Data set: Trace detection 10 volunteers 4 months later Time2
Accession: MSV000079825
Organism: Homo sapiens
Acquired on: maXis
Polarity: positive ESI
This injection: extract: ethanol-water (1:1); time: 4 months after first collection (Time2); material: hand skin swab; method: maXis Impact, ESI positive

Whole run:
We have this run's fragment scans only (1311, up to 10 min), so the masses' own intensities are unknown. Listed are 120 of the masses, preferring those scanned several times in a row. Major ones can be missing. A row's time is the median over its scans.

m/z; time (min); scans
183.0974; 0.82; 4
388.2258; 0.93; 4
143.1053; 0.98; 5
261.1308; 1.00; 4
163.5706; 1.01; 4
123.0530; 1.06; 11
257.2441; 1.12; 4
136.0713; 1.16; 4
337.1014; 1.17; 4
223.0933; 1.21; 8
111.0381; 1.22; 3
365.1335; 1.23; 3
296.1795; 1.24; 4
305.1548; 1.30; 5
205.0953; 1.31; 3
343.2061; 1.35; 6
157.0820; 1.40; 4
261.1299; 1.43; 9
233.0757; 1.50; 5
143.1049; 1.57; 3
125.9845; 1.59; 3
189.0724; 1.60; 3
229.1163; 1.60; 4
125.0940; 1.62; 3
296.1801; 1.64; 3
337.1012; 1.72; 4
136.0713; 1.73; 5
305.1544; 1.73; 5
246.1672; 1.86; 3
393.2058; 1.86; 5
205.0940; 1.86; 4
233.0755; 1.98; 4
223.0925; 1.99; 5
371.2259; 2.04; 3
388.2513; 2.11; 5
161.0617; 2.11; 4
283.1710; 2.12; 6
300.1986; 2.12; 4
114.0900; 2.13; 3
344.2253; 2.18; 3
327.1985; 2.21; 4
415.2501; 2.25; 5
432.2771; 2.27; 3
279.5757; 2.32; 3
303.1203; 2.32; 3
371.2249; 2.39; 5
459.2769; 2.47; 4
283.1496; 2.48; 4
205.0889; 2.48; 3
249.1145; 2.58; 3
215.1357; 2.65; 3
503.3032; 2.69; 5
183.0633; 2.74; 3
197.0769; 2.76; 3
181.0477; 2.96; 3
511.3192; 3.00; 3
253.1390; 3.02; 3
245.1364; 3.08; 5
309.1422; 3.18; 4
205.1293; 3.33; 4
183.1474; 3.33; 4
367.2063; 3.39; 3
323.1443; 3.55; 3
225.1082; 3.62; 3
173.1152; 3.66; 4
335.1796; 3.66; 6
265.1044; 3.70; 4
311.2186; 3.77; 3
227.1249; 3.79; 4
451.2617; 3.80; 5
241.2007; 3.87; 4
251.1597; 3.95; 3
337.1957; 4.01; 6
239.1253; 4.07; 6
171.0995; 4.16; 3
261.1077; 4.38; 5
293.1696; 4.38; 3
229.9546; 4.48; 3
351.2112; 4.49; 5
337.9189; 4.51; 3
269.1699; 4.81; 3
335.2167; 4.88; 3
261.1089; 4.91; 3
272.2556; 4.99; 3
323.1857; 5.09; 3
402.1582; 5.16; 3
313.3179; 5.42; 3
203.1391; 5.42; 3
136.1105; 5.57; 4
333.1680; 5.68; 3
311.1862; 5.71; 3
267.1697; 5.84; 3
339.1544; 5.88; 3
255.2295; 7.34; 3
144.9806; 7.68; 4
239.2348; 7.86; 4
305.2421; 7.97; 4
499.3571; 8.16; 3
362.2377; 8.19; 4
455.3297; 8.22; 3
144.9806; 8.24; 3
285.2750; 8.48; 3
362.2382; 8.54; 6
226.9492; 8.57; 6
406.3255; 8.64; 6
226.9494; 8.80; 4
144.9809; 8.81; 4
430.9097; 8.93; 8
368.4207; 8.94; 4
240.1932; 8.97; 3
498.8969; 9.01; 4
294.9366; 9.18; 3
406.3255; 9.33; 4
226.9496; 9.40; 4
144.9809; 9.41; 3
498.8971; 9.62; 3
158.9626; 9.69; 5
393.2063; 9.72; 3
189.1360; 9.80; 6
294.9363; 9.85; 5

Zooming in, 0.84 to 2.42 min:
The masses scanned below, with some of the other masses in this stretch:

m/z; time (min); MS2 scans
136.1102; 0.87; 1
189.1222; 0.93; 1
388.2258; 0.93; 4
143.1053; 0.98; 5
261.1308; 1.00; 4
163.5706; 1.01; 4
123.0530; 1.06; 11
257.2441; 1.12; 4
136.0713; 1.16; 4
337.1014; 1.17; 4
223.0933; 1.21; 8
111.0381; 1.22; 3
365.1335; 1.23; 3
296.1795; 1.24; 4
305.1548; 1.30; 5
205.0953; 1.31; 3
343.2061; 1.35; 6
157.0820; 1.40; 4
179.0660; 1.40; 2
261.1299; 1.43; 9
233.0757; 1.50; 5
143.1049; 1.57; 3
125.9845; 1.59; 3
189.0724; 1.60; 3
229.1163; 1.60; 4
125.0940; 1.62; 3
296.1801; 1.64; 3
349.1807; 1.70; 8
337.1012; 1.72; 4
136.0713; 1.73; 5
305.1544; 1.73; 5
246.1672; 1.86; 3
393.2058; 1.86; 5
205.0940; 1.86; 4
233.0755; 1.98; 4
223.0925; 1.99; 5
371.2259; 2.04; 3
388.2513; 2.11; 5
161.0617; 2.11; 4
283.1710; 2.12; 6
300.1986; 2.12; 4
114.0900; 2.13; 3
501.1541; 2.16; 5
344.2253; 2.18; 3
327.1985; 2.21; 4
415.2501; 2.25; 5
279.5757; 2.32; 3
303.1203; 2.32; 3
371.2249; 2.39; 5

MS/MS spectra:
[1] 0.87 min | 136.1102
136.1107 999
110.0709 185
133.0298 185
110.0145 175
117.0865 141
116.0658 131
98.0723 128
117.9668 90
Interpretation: Ion formula probably C9H14N+. This scan alone may not settle the call.

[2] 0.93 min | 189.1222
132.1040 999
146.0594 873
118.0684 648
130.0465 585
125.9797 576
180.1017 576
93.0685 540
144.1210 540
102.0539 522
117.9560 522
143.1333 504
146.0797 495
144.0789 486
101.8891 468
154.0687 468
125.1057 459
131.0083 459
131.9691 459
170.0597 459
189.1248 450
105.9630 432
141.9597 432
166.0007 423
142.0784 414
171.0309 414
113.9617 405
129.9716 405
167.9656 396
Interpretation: Ion formula probably C8H17N2O3+. This spectrum alone may not be enough to confirm it. Some main peaks are unassigned, so the spectrum may be mixed.

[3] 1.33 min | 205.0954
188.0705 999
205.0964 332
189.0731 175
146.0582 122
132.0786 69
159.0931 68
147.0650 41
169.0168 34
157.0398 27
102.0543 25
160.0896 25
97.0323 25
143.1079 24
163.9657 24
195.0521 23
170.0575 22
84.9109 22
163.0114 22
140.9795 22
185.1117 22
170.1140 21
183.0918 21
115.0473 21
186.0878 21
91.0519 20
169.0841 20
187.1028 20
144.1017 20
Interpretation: C11H13N2O2+; most likely C11H12N2O2 as [M+H]+. No structure assigned.
Annotated peaks:
  205.0964 C11H13N2O2+ precursor
  188.0705 C11H10NO2+ (loss of NH3)
  159.0931 C10H11N2+ (loss of CH2O2)
  146.0582 C9H8NO+ (loss of C2H5NO)
Ranked candidates for C11H12N2O2 [M+H]+:
  2-(1H-indol-3-ylmethylamino)acetic acid, O=C(O)CNCc1c[nH]c2ccccc12 0.13
  Tryptophan, NC(Cc1c[nH]c2ccccc12)C(=O)O 0.05
  other 0.82

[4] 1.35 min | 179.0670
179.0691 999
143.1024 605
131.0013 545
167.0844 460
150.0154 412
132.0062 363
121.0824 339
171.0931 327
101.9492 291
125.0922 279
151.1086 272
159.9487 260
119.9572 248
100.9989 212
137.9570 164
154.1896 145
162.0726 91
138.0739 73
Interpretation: Ion formula probably C8H12NaO3+. Another ion of the same compound would help confirm this. Some main peaks are unassigned, so the spectrum may be mixed.

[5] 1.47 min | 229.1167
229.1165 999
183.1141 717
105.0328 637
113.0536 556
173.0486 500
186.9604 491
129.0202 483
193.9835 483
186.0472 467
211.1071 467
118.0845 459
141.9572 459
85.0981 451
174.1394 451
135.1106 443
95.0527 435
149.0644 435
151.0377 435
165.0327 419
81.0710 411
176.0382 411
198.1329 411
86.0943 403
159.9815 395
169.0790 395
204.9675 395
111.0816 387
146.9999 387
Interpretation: Ion formula probably C10H17N2O4+. This spectrum alone may not be enough to confirm it. Some main peaks are unassigned, so the spectrum may be mixed.

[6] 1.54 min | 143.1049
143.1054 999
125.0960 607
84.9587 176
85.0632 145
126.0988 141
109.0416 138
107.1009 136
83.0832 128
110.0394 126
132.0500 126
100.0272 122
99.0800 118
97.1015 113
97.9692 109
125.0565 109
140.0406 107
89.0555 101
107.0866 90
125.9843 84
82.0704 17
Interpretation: The ion is C8H15O2+. This scan alone may not settle the call.

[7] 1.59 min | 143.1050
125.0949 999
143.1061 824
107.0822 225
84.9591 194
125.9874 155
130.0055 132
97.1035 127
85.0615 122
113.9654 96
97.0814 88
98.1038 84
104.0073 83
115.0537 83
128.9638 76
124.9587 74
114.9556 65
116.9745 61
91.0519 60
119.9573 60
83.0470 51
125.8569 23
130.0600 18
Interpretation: Ion formula probably C8H15O2+. This scan alone may not settle the call.
Annotated peaks:
  143.1061 C8H15O2+ precursor
  125.0949 C8H13O+ (loss of H2O)
Ranked candidates for C8H14O2 [M+H]+:
  CCCC1CCCC(=O)O1 0.21
  6,7-dimethyloxepan-2-one, CC1CCCC(=O)OC1C 0.07
  gamma-Octanolactone, CCCCC1CCC(=O)O1 0.06
  other 0.66

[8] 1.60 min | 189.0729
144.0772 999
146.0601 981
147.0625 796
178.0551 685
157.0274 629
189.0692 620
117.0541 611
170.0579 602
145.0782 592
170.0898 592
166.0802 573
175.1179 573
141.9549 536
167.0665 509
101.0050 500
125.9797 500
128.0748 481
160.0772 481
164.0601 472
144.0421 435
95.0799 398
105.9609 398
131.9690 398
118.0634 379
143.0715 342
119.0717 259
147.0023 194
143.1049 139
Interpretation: Ion formula probably C11H10NO2+. What was isolated is the M+1 isotope of that ion.

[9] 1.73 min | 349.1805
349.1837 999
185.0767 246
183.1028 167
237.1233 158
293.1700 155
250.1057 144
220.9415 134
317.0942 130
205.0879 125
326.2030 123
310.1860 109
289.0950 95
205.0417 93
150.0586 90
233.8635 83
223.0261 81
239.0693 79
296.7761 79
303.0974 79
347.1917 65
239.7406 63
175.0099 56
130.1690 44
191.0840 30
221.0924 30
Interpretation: Ion formula probably C14H30NaO8+. Another ion of the same compound would help confirm this.

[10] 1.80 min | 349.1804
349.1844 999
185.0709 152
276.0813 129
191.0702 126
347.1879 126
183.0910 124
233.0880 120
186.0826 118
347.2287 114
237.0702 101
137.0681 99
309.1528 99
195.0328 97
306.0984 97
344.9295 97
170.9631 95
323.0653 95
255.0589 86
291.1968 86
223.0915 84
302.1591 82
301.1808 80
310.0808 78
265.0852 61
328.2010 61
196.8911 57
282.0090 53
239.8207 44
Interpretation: Ion formula probably C14H30NaO8+. Another ion of the same compound would help confirm this.

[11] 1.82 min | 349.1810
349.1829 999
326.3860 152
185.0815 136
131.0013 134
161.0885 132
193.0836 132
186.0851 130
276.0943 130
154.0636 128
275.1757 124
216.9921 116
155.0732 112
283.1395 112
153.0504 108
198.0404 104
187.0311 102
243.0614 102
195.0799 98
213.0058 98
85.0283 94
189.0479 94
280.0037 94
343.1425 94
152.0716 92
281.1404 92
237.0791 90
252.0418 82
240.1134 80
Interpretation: Ion formula probably C14H30NaO8+. Another ion of the same compound would help confirm this.

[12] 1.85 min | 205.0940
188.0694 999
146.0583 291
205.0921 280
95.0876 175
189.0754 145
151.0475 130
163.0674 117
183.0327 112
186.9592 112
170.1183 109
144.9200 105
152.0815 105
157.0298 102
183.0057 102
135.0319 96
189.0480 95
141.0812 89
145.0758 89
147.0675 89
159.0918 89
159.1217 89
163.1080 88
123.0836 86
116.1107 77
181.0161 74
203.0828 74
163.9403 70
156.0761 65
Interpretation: [M+H]+ of C11H12N2O2, probably Tryptophan, NC(Cc1c[nH]c2ccccc12)C(=O)O. Class: Indoles and derivatives. This scan alone may not settle the call.
Annotated peaks:
  188.0694 C11H10NO2+ (loss of NH3)
  159.0918 C10H11N2+ tryptophan immonium
  146.0583 C9H8NO+ (loss of C2H5NO)
  145.0758 C9H9N2+ (loss of C2H4O2)
Ranked candidates for C11H12N2O2 [M+H]+:
  Tryptophan, NC(Cc1c[nH]c2ccccc12)C(=O)O 0.87
  other 0.13

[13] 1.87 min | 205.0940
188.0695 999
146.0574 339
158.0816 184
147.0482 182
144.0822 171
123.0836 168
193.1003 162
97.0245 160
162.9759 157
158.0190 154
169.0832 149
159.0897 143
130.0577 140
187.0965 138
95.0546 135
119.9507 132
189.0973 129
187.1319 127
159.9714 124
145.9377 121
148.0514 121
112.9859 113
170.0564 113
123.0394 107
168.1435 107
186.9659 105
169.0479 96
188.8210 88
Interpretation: The ion is C11H13N2O2+. This scan alone may not settle the call. Some main peaks are unassigned, so the spectrum may be mixed.

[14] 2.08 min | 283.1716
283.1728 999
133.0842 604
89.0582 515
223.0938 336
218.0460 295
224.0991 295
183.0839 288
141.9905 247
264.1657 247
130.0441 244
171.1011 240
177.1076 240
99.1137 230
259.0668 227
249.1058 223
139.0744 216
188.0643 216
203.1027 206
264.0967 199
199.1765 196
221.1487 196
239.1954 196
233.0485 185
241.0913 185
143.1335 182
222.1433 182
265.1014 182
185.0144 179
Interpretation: Ion formula probably C12H27O7+. This scan alone may not settle the call. Some main peaks are unassigned, so the spectrum may be mixed.

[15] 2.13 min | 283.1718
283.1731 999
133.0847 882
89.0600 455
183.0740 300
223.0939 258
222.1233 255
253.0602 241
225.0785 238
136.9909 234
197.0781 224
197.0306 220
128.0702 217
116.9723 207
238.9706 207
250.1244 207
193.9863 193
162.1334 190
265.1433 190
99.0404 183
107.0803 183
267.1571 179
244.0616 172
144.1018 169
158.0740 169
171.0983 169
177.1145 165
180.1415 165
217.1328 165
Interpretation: Ion formula probably C12H27O7+. This scan alone may not settle the call. Some main peaks are unassigned, so the spectrum may be mixed.

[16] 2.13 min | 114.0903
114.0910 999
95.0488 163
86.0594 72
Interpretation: Ion formula probably C6H12NO+. This scan alone may not settle the call.

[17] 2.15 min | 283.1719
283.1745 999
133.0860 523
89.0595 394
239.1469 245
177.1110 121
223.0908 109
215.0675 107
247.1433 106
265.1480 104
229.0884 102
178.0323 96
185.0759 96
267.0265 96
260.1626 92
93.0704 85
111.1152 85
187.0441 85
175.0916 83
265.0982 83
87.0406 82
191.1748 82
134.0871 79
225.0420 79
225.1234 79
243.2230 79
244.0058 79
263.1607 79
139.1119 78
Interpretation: The ion is C12H27O7+. This scan alone may not settle the call.

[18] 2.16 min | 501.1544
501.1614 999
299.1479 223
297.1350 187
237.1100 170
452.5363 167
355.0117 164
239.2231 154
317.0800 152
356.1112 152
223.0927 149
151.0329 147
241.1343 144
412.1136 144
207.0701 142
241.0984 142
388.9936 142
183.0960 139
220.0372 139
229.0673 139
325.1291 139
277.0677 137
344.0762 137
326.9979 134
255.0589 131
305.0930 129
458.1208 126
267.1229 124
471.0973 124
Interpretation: Ion formula probably C20H30NaO13+. This spectrum alone may not be enough to confirm it.
Annotated peaks:
  501.1614 C20H30NaO13+ precursor
  326.9979 C10H8NaO11+
  297.1350 C15H21O6+
  277.0677 C12H14NaO6+
  229.0673 C8H14NaO6+
  223.0927 C10H16NaO4+

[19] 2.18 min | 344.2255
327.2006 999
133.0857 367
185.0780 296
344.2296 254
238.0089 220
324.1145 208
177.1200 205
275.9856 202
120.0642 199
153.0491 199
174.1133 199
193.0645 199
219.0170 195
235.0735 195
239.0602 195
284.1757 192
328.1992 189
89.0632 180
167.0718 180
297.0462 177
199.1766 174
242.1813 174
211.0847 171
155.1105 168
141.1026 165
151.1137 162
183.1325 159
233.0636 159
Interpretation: Ion formula probably C14H34NO8+. This scan alone may not settle the call. Some main peaks are unassigned, so the spectrum may be mixed.

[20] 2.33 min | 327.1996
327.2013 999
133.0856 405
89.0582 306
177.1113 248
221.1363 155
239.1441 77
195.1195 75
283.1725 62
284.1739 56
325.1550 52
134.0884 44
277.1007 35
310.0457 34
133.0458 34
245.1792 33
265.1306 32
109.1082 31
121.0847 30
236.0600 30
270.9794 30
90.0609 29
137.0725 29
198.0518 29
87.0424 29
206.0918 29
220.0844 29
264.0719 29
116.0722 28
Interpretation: [M+H]+ of C14H30O8, probably heptaethylene glycol, OCCOCCOCCOCCOCCOCCOCCO. Class: Organooxygen compounds.
Annotated peaks:
  327.2013 C14H31O8+ precursor
  283.1725 C12H27O7+ (loss of C2H4O)
  265.1306 C11H21O7+
  221.1363 C10H21O5+ (*CCOCCOCCOCCOCCO)
  177.1113 C8H17O4+ (*CCOCCOCCOCCO)
  133.0856 C6H13O3+ (*CCOCCOCCO)
  121.0847 C5H13O3+ (*COCCOCCO)
  89.0582 C4H9O2+ (*CCOCCO)
  87.0424 C4H7O2+
Ranked candidates for C14H30O8 [M+H]+:
  heptaethylene glycol, OCCOCCOCCOCCOCCOCCOCCO 0.89
  other 0.11

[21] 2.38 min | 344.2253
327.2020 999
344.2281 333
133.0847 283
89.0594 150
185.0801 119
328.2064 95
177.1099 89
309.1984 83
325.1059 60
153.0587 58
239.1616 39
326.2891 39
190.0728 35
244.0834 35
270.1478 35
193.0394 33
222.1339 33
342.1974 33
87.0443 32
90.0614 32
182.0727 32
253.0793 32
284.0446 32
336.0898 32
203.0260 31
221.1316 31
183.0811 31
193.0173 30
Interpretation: Comes out with scan 20, and together they fit one molecule, C14H30O8, as [M+H]+ there and [M+NH4]+ here. [M+NH4]+ of C14H30O8, probably heptaethylene glycol, OCCOCCOCCOCCOCCOCCOCCO.
Annotated peaks:
  344.2281 C14H34NO8+ precursor
  327.2020 C14H31O8+ (loss of NH3)
  185.0801 C9H13O4+
  177.1099 C8H17O4+ (*CCOCCOCCOCCO)
  133.0847 C6H13O3+ (*CCOCCOCCO)
  89.0594 C4H9O2+ (*CCOCCO)
Ranked candidates for C14H30O8 [M+NH4]+:
  heptaethylene glycol, OCCOCCOCCOCCOCCOCCOCCO 0.87
  other 0.13

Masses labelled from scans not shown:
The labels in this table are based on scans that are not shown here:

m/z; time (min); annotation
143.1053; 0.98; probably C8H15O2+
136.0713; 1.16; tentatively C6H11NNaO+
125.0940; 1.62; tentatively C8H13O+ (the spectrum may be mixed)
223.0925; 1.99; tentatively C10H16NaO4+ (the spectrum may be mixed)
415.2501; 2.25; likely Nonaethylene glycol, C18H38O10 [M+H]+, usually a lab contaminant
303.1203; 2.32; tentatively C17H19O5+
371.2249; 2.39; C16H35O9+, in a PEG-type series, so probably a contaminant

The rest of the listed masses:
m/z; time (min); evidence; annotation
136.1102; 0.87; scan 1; tentatively C9H14N+
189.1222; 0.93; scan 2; tentatively C8H17N2O3+ (the spectrum may be mixed)
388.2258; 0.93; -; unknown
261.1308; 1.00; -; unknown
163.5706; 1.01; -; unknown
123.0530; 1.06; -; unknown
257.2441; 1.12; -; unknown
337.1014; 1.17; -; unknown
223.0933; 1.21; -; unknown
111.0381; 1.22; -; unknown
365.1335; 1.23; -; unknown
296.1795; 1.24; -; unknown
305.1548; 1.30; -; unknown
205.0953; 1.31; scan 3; probably C11H12N2O2 [M+H]+
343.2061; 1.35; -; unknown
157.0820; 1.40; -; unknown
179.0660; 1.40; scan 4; tentatively C8H12NaO3+ (the spectrum may be mixed)
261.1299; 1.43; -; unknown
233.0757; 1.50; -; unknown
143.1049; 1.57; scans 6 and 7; probably C8H15O2+
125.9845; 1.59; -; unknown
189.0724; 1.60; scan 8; perhaps an isotope peak of C11H10NO2+
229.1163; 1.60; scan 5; tentatively C10H17N2O4+ (the spectrum may be mixed)
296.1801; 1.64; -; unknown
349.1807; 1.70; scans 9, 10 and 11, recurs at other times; tentatively C14H30NaO8+ (perhaps background, or a peak's tail)
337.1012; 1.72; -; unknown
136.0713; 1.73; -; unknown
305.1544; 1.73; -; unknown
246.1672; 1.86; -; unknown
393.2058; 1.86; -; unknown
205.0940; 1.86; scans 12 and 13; likely Tryptophan, C11H12N2O2 [M+H]+
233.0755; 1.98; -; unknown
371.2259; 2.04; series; probably an ethoxylated polymer, in a series with steps of C2H4O
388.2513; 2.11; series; probably an ethoxylated polymer, in a series with steps of C2H4O
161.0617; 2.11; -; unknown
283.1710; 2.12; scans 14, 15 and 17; tentatively C12H27O7+ (the spectrum may be mixed), in a PEG-type series, so probably a contaminant
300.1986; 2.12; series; probably an ethoxylated polymer, in a series with steps of C2H4O
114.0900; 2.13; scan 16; tentatively C6H12NO+
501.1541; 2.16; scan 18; tentatively C20H30NaO13+
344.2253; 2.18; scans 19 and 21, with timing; probably [M+NH4]+ of the molecule that gives 327.1985 (likely heptaethylene glycol), usually a lab contaminant
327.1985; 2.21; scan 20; likely heptaethylene glycol, C14H30O8 [M+H]+, usually a lab contaminant
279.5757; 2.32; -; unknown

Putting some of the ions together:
- At 2.21 min, 2 masses probably come from one molecule, likely heptaethylene glycol (C14H30O8), usually a lab contaminant: 327.1985 [M+H]+ and 344.2253 [M+NH4]+.